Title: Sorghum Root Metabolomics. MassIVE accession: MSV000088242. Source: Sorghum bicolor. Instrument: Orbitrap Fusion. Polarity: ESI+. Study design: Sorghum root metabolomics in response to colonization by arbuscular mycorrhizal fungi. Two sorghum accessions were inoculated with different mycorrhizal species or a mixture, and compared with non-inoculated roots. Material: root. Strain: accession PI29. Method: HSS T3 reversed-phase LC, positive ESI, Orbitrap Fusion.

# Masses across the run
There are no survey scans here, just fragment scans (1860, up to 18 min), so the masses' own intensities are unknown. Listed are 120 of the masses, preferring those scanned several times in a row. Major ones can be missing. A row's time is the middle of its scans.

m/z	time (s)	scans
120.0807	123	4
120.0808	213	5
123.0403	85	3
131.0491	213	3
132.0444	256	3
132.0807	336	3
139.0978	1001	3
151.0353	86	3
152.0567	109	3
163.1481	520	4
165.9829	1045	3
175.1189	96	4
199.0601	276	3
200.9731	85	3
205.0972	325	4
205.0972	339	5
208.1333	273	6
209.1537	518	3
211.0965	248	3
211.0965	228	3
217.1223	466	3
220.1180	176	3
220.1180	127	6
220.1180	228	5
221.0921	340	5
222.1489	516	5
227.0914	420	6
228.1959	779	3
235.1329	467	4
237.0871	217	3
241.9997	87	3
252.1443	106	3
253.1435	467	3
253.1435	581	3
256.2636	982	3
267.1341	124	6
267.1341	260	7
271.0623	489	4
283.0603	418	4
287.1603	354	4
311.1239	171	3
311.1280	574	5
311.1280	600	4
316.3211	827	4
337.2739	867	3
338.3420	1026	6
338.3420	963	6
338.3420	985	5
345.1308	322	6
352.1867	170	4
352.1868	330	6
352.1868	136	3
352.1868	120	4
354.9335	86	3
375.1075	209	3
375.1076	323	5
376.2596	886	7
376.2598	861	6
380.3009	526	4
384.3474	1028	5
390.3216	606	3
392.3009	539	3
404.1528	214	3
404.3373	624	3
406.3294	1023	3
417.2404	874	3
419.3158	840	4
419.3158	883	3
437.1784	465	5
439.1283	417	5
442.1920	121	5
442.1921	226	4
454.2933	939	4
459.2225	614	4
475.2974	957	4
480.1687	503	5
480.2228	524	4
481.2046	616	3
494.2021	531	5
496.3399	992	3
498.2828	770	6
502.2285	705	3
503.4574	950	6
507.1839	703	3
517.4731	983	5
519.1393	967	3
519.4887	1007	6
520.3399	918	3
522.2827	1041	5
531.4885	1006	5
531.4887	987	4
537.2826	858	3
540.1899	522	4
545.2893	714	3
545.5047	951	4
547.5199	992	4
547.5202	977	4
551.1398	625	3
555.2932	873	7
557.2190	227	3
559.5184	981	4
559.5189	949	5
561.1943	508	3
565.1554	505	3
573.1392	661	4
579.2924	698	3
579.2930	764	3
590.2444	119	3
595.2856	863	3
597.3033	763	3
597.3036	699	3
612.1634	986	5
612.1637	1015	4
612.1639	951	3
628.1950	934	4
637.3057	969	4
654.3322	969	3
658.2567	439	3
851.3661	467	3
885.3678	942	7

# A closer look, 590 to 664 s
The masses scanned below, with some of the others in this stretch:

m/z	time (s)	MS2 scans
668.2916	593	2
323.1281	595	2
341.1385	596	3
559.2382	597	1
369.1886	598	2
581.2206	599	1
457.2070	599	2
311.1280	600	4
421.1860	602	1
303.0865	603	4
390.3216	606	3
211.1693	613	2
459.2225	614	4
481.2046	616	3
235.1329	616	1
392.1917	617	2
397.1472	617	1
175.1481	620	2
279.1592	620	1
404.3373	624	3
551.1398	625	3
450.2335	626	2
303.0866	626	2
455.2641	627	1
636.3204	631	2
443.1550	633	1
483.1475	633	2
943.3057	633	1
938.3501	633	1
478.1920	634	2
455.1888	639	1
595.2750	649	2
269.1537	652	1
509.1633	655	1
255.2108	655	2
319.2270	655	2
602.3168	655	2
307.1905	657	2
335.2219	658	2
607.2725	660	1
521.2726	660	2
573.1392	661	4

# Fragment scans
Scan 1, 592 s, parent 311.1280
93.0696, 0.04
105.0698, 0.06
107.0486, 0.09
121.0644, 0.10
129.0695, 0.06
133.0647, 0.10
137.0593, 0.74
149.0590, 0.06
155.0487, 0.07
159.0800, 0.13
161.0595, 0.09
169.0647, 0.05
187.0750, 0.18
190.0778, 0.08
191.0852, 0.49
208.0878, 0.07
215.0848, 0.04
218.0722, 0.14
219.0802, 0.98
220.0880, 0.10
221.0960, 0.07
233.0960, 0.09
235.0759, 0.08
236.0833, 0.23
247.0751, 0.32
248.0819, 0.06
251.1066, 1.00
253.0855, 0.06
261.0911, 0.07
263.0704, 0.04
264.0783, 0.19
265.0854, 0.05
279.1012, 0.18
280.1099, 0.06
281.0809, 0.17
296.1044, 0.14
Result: Composition C19H19O4+; not identified further.
Peaks:
- m/z 105.0698 C8H9+
- m/z 107.0486 C7H7O+
- m/z 121.0644 C8H9O+
- m/z 129.0695 C10H9+
- m/z 133.0647 C9H9O+
- m/z 137.0593 C8H9O2+
- m/z 149.0590 C9H9O2+
- m/z 155.0487 C11H7O+
- m/z 159.0800 C11H11O+
- m/z 161.0595 C10H9O2+
- m/z 169.0647 C12H9O+
- m/z 187.0750 C12H11O2+
- m/z 191.0852 C15H11+
- m/z 218.0722 C16H10O+•
- m/z 219.0802 C16H11O+ (loss of C3H8O3)
- m/z 221.0960 C16H13O+ (loss of C3H6O3)
- m/z 233.0960 C17H13O+ (loss of C2H6O3)
- m/z 236.0833 C16H12O2+•
- m/z 247.0751 C17H11O2+
- m/z 251.1066 C17H15O2+ (loss of C2H4O2)
- m/z 253.0855 C16H13O3+ (loss of C3H6O)
- m/z 261.0911 C18H13O2+
- m/z 265.0854 C17H13O3+ (loss of C2H6O)
- m/z 279.1012 C18H15O3+ (loss of CH4O)
- m/z 281.0809 C17H13O4+ (loss of C2H6)

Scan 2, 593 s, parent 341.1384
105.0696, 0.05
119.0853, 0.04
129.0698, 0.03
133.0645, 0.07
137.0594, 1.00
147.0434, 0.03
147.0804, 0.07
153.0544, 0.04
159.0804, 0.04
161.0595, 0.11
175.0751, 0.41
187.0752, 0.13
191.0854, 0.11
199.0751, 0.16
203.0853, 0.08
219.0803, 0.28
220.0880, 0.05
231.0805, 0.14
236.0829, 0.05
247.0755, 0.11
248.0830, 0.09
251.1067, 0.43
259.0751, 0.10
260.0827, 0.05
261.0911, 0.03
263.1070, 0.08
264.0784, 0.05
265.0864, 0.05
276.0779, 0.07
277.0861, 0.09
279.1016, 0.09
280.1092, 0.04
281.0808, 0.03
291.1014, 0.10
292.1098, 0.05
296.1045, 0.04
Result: Composition C20H21O5+; not identified further.
Peaks:
- m/z 105.0696 C8H9+
- m/z 133.0645 C9H9O+
- m/z 137.0594 C8H9O2+
- m/z 147.0804 C10H11O+
- m/z 159.0804 C11H11O+
- m/z 161.0595 C10H9O2+
- m/z 175.0751 C11H11O2+
- m/z 187.0752 C12H11O2+
- m/z 191.0854 C15H11+
- m/z 199.0751 C13H11O2+
- m/z 203.0853 C16H11+
- m/z 219.0803 C16H11O+
- m/z 231.0805 C17H11O+
- m/z 247.0755 C17H11O2+
- m/z 251.1067 C17H15O2+ (loss of C3H6O3)
- m/z 259.0751 C18H11O2+
- m/z 279.1016 C18H15O3+ (loss of C2H6O2)
- m/z 291.1014 C19H15O3+
Candidates for C20H22O6 [M+H-H2O]+, with the chance of each:
- Dehydrodiconiferyl alcohol, COc1cc(C2Oc3c(OC)cc(C=CCO)cc3C2CO)ccc1O: 0.10
- COc1cc(C2Oc3cc(C=CCO)cc(OC)c3C2CO)ccc1O: 0.03
- other: 0.87

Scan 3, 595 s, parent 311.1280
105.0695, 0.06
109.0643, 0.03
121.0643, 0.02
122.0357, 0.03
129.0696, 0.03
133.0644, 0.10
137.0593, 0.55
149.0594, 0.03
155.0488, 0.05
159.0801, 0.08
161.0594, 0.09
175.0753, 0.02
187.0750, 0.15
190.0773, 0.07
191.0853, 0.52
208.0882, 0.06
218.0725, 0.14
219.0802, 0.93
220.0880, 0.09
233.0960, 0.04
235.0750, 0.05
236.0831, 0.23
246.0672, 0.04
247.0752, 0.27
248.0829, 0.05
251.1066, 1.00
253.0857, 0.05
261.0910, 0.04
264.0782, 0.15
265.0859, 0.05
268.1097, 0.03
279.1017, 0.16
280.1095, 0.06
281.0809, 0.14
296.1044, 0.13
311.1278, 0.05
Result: Composition C19H19O4+; not identified further.
Peaks:
- m/z 105.0695 C8H9+
- m/z 133.0644 C9H9O+
- m/z 137.0593 C8H9O2+
- m/z 155.0488 C11H7O+
- m/z 159.0801 C11H11O+
- m/z 161.0594 C10H9O2+
- m/z 187.0750 C12H11O2+
- m/z 191.0853 C15H11+
- m/z 218.0725 C16H10O+•
- m/z 219.0802 C16H11O+ (loss of C3H8O3)
- m/z 233.0960 C17H13O+ (loss of C2H6O3)
- m/z 235.0750 C16H11O2+ (loss of C3H8O2)
- m/z 236.0831 C16H12O2+•
- m/z 247.0752 C17H11O2+
- m/z 251.1066 C17H15O2+ (loss of C2H4O2)
- m/z 253.0857 C16H13O3+ (loss of C3H6O)
- m/z 264.0782 C17H12O3+•
- m/z 265.0859 C17H13O3+ (loss of C2H6O)
- m/z 279.1017 C18H15O3+ (loss of CH4O)
- m/z 281.0809 C17H13O4+ (loss of C2H6)
- m/z 311.1278 C19H19O4+ precursor

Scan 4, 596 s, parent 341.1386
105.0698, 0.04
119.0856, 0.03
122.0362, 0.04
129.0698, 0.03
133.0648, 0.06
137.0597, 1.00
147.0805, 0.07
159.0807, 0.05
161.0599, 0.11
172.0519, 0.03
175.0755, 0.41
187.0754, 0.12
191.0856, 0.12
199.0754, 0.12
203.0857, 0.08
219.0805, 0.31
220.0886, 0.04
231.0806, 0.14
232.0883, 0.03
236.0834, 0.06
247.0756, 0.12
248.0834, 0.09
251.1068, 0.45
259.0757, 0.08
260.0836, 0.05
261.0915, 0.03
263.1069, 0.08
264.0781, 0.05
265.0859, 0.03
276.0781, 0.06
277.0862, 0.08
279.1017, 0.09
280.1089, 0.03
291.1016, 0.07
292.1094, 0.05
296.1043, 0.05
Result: Composition C20H21O5+; not identified further.
Peaks:
- m/z 105.0698 C8H9+
- m/z 133.0648 C9H9O+
- m/z 137.0597 C8H9O2+
- m/z 147.0805 C10H11O+
- m/z 159.0807 C11H11O+
- m/z 161.0599 C10H9O2+
- m/z 175.0755 C11H11O2+
- m/z 187.0754 C12H11O2+
- m/z 191.0856 C15H11+
- m/z 199.0754 C13H11O2+
- m/z 203.0857 C16H11+
- m/z 219.0805 C16H11O+
- m/z 231.0806 C17H11O+
- m/z 251.1068 C17H15O2+ (loss of C3H6O3)
- m/z 291.1016 C19H15O3+
Candidates for C20H22O6 [M+H-H2O]+, with the chance of each:
- Dehydrodiconiferyl alcohol, COc1cc(C2Oc3c(OC)cc(C=CCO)cc3C2CO)ccc1O: 0.10
- COc1cc(C2Oc3cc(C=CCO)cc(OC)c3C2CO)ccc1O: 0.03
- other: 0.87

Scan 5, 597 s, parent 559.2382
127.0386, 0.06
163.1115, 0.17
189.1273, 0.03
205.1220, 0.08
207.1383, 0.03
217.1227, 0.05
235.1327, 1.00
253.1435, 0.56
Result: Composition C26H39O13+; not identified further.
Peaks:
- m/z 127.0386 C6H7O3+
- m/z 163.1115 C11H15O+
- m/z 205.1220 C13H17O2+
- m/z 235.1327 C14H19O3+
- m/z 253.1435 C14H21O4+

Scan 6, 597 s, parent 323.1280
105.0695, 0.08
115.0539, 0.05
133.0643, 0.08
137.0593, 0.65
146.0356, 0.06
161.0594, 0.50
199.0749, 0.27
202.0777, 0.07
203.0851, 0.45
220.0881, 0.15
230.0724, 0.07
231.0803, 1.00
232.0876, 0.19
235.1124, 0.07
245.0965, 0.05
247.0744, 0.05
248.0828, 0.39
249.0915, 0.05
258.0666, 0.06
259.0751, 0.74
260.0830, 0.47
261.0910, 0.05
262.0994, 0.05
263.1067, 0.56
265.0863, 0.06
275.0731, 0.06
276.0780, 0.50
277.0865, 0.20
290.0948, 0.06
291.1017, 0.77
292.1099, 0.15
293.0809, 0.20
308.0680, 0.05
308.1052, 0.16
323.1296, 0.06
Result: Composition C20H19O4+; not identified further.
Peaks:
- m/z 105.0695 C8H9+
- m/z 115.0539 C9H7+
- m/z 133.0643 C9H9O+
- m/z 137.0593 C8H9O2+
- m/z 161.0594 C10H9O2+
- m/z 199.0749 C13H11O2+
- m/z 203.0851 C16H11+
- m/z 220.0881 C16H12O+•
- m/z 231.0803 C17H11O+ (loss of C3H8O3)
- m/z 232.0876 C17H12O+•
- m/z 247.0744 C17H11O2+ (loss of C3H8O2)
- m/z 248.0828 C17H12O2+•
- m/z 259.0751 C18H11O2+
- m/z 260.0830 C18H12O2+•
- m/z 261.0910 C18H13O2+ (loss of C2H6O2)
- m/z 263.1067 C18H15O2+ (loss of C2H4O2)
- m/z 276.0780 C18H12O3+•
- m/z 293.0809 C18H13O4+ (loss of C2H6)
- m/z 323.1296 C20H19O4+ precursor

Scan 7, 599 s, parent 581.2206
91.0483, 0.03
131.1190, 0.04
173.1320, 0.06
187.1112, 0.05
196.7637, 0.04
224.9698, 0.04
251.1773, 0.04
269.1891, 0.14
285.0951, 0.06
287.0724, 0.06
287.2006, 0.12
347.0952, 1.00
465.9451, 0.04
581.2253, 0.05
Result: Ion formula probably C26H38NaO13+.
Peaks:
- m/z 173.1320 C13H17+
- m/z 187.1112 C13H15O+
- m/z 269.1891 C19H25O+
- m/z 285.0951 C13H17O7+
- m/z 287.0724 C10H16NaO8+
- m/z 287.2006 C19H27O2+
- m/z 347.0952 C14H19O10+
- m/z 581.2253 C26H38NaO13+ precursor
Candidates for C26H38O13 [M+Na]+, with the chance of each:
- CC=CC#CC#CC(O)C(C=CCCCO)OC1OC(COC2OC(CO)C(O)C(O)C2O)C(O)C(O)C1O: 0.14
- other: 0.86

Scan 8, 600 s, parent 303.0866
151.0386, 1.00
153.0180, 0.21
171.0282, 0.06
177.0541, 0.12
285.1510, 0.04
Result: Composition C16H15O6+; not identified further.
Peaks:
- m/z 151.0386 C8H7O3+
- m/z 153.0180 C7H5O4+
- m/z 171.0282 C7H7O5+
- m/z 177.0541 C10H9O3+

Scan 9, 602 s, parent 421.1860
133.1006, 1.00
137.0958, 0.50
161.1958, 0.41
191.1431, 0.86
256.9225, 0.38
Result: Ion formula probably C22H29O8+.
Peaks:
- m/z 133.1006 C10H13+
- m/z 137.0958 C9H13O+
- m/z 191.1431 C13H19O+

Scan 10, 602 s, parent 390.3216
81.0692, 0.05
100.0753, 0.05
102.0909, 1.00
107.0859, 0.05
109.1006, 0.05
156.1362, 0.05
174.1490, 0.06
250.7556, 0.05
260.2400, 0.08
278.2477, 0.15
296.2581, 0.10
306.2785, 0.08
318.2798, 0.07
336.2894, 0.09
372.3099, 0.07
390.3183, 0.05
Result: Ion C21H44NO5+, likely [M+H]+ of C21H43NO5; structure open.
Peaks:
- m/z 81.0692 C6H9+
- m/z 100.0753 C5H10NO+
- m/z 102.0909 C5H12NO+
- m/z 107.0859 C8H11+
- m/z 109.1006 C8H13+
- m/z 174.1490 C9H20NO2+
- m/z 278.2477 C18H32NO+
- m/z 296.2581 C18H34NO2+
- m/z 306.2785 C20H36NO+
- m/z 336.2894 C21H38NO2+ (loss of 3 H2O)
- m/z 372.3099 C21H42NO4+ (loss of H2O)
- m/z 390.3183 C21H44NO5+ precursor

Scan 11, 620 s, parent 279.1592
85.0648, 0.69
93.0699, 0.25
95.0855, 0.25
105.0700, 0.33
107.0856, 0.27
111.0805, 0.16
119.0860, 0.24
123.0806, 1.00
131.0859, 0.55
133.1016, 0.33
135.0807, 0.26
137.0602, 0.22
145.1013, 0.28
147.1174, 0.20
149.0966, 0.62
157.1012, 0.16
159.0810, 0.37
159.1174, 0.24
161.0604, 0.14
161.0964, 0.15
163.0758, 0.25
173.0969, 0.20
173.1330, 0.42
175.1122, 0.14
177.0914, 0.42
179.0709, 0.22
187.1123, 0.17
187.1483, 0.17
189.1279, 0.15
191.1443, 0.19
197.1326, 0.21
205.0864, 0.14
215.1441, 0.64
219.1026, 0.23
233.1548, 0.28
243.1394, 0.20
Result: Ion formula probably C16H23O4+. The call may need more than this one scan.
Peaks:
- m/z 85.0648 C5H9O+
- m/z 93.0699 C7H9+
- m/z 95.0855 C7H11+
- m/z 105.0700 C8H9+
- m/z 107.0856 C8H11+
- m/z 111.0805 C7H11O+
- m/z 119.0860 C9H11+
- m/z 123.0806 C8H11O+
- m/z 131.0859 C10H11+
- m/z 133.1016 C10H13+
- m/z 135.0807 C9H11O+
- m/z 137.0602 C8H9O2+
- m/z 145.1013 C11H13+
- m/z 149.0966 C10H13O+
- m/z 157.1012 C12H13+
- m/z 161.0964 C11H13O+
- m/z 163.0758 C10H11O2+
- m/z 175.1122 C12H15O+
- m/z 177.0914 C11H13O2+
- m/z 187.1483 C14H19+ (loss of C2H4O4)
- m/z 197.1326 C15H17+

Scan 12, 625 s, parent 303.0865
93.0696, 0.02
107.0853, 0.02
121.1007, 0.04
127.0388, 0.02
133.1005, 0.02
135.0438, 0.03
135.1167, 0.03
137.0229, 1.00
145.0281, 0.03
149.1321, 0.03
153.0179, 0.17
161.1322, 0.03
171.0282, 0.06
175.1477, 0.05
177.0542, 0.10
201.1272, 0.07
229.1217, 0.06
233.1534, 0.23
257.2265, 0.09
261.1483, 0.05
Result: Ion C16H15O6+, likely [M+H]+ of C16H14O6; structure open.
Peaks:
- m/z 137.0229 C7H5O3+
- m/z 153.0179 C7H5O4+
- m/z 171.0282 C7H7O5+
- m/z 177.0542 C10H9O3+

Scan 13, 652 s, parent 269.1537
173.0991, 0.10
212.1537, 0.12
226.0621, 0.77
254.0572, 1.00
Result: Composition C18H21O2+; not identified further. This ion alone may not settle the call.

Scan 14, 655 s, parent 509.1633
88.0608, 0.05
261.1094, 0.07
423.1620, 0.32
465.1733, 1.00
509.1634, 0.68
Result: Ion C22H30NaO12+, likely [M+Na]+ of C22H30O12; structure open.

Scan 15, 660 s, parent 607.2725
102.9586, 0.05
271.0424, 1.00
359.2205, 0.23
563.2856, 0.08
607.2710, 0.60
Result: Ion C29H44NaO12+, likely [M+Na]+ of C29H44O12; structure open.
Peaks:
- m/z 271.0424 C9H12NaO8+
- m/z 359.2205 C22H31O4+
- m/z 607.2710 C29H44NaO12+ precursor

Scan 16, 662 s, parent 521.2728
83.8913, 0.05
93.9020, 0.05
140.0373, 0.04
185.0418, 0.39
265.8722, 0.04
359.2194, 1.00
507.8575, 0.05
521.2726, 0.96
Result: Ion formula probably C26H42NaO9+.

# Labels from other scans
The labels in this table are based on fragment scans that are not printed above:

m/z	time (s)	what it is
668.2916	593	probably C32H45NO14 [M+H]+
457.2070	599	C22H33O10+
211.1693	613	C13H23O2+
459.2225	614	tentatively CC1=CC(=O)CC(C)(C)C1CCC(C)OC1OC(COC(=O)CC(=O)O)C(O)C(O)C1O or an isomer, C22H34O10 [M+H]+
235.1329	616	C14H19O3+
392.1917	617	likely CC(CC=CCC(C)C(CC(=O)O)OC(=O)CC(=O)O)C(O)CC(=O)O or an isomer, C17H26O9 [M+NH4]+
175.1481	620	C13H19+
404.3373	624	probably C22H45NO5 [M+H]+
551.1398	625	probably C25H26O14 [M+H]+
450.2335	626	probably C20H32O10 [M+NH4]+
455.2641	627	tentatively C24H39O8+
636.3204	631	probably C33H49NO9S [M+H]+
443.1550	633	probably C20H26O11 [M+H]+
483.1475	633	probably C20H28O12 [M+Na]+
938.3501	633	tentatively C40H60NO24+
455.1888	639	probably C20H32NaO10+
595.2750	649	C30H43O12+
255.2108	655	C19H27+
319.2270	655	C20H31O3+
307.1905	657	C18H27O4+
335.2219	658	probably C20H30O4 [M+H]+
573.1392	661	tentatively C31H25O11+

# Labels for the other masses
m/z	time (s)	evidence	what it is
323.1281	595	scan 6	C20H19O4+
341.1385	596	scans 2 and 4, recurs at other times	C20H21O5+ (perhaps background, or a peak's tail)
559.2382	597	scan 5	C26H39O13+
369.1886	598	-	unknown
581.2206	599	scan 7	tentatively C26H38NaO13+
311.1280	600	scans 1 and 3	C19H19O4+
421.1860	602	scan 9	tentatively C22H29O8+
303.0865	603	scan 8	C16H15O6+
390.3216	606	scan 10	probably C21H43NO5 [M+H]+
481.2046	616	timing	probably [M+Na]+ of the molecule that gives 459.2225 (C22H34O10)
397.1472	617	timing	probably [M+Na]+ of the molecule that gives 392.1917 (C17H26O9)
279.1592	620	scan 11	tentatively C16H23O4+
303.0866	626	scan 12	probably C16H14O6 [M+H]+
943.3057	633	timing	probably [2M+Na]+ of the molecule that gives 483.1475 (C20H28O12)
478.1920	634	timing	probably [M+NH4]+ of the molecule that gives 483.1475 (C20H28O12)
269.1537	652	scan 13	probably C18H21O2+
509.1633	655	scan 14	probably C22H30O12 [M+Na]+
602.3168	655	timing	probably [M+NH4]+ of the molecule that gives 607.2725 (C29H44O12)
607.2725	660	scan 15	probably C29H44O12 [M+Na]+
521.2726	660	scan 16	tentatively C26H42NaO9+

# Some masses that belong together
- At 614 s, 2 masses probably come from one molecule, tentatively CC1=CC(=O)CC(C)(C)C1CCC(C)OC1OC(COC(=O)CC(=O)O)C(O)C(O)C1O or an isomer (C22H34O10): 459.2225 [M+H]+ and 481.2046 [M+Na]+.
- At 617 s, 2 masses probably come from one molecule, likely CC(CC=CCC(C)C(CC(=O)O)OC(=O)CC(=O)O)C(O)CC(=O)O or an isomer (C17H26O9): 392.1917 [M+NH4]+ and 397.1472 [M+Na]+.
- At 633 s, 3 masses probably come from one molecule, C20H28O12: 483.1475 [M+Na]+, 478.1920 [M+NH4]+ and 943.3057 [2M+Na]+.
- At 660 s, 2 masses probably come from one molecule, C29H44O12: 607.2725 [M+Na]+ and 602.3168 [M+NH4]+.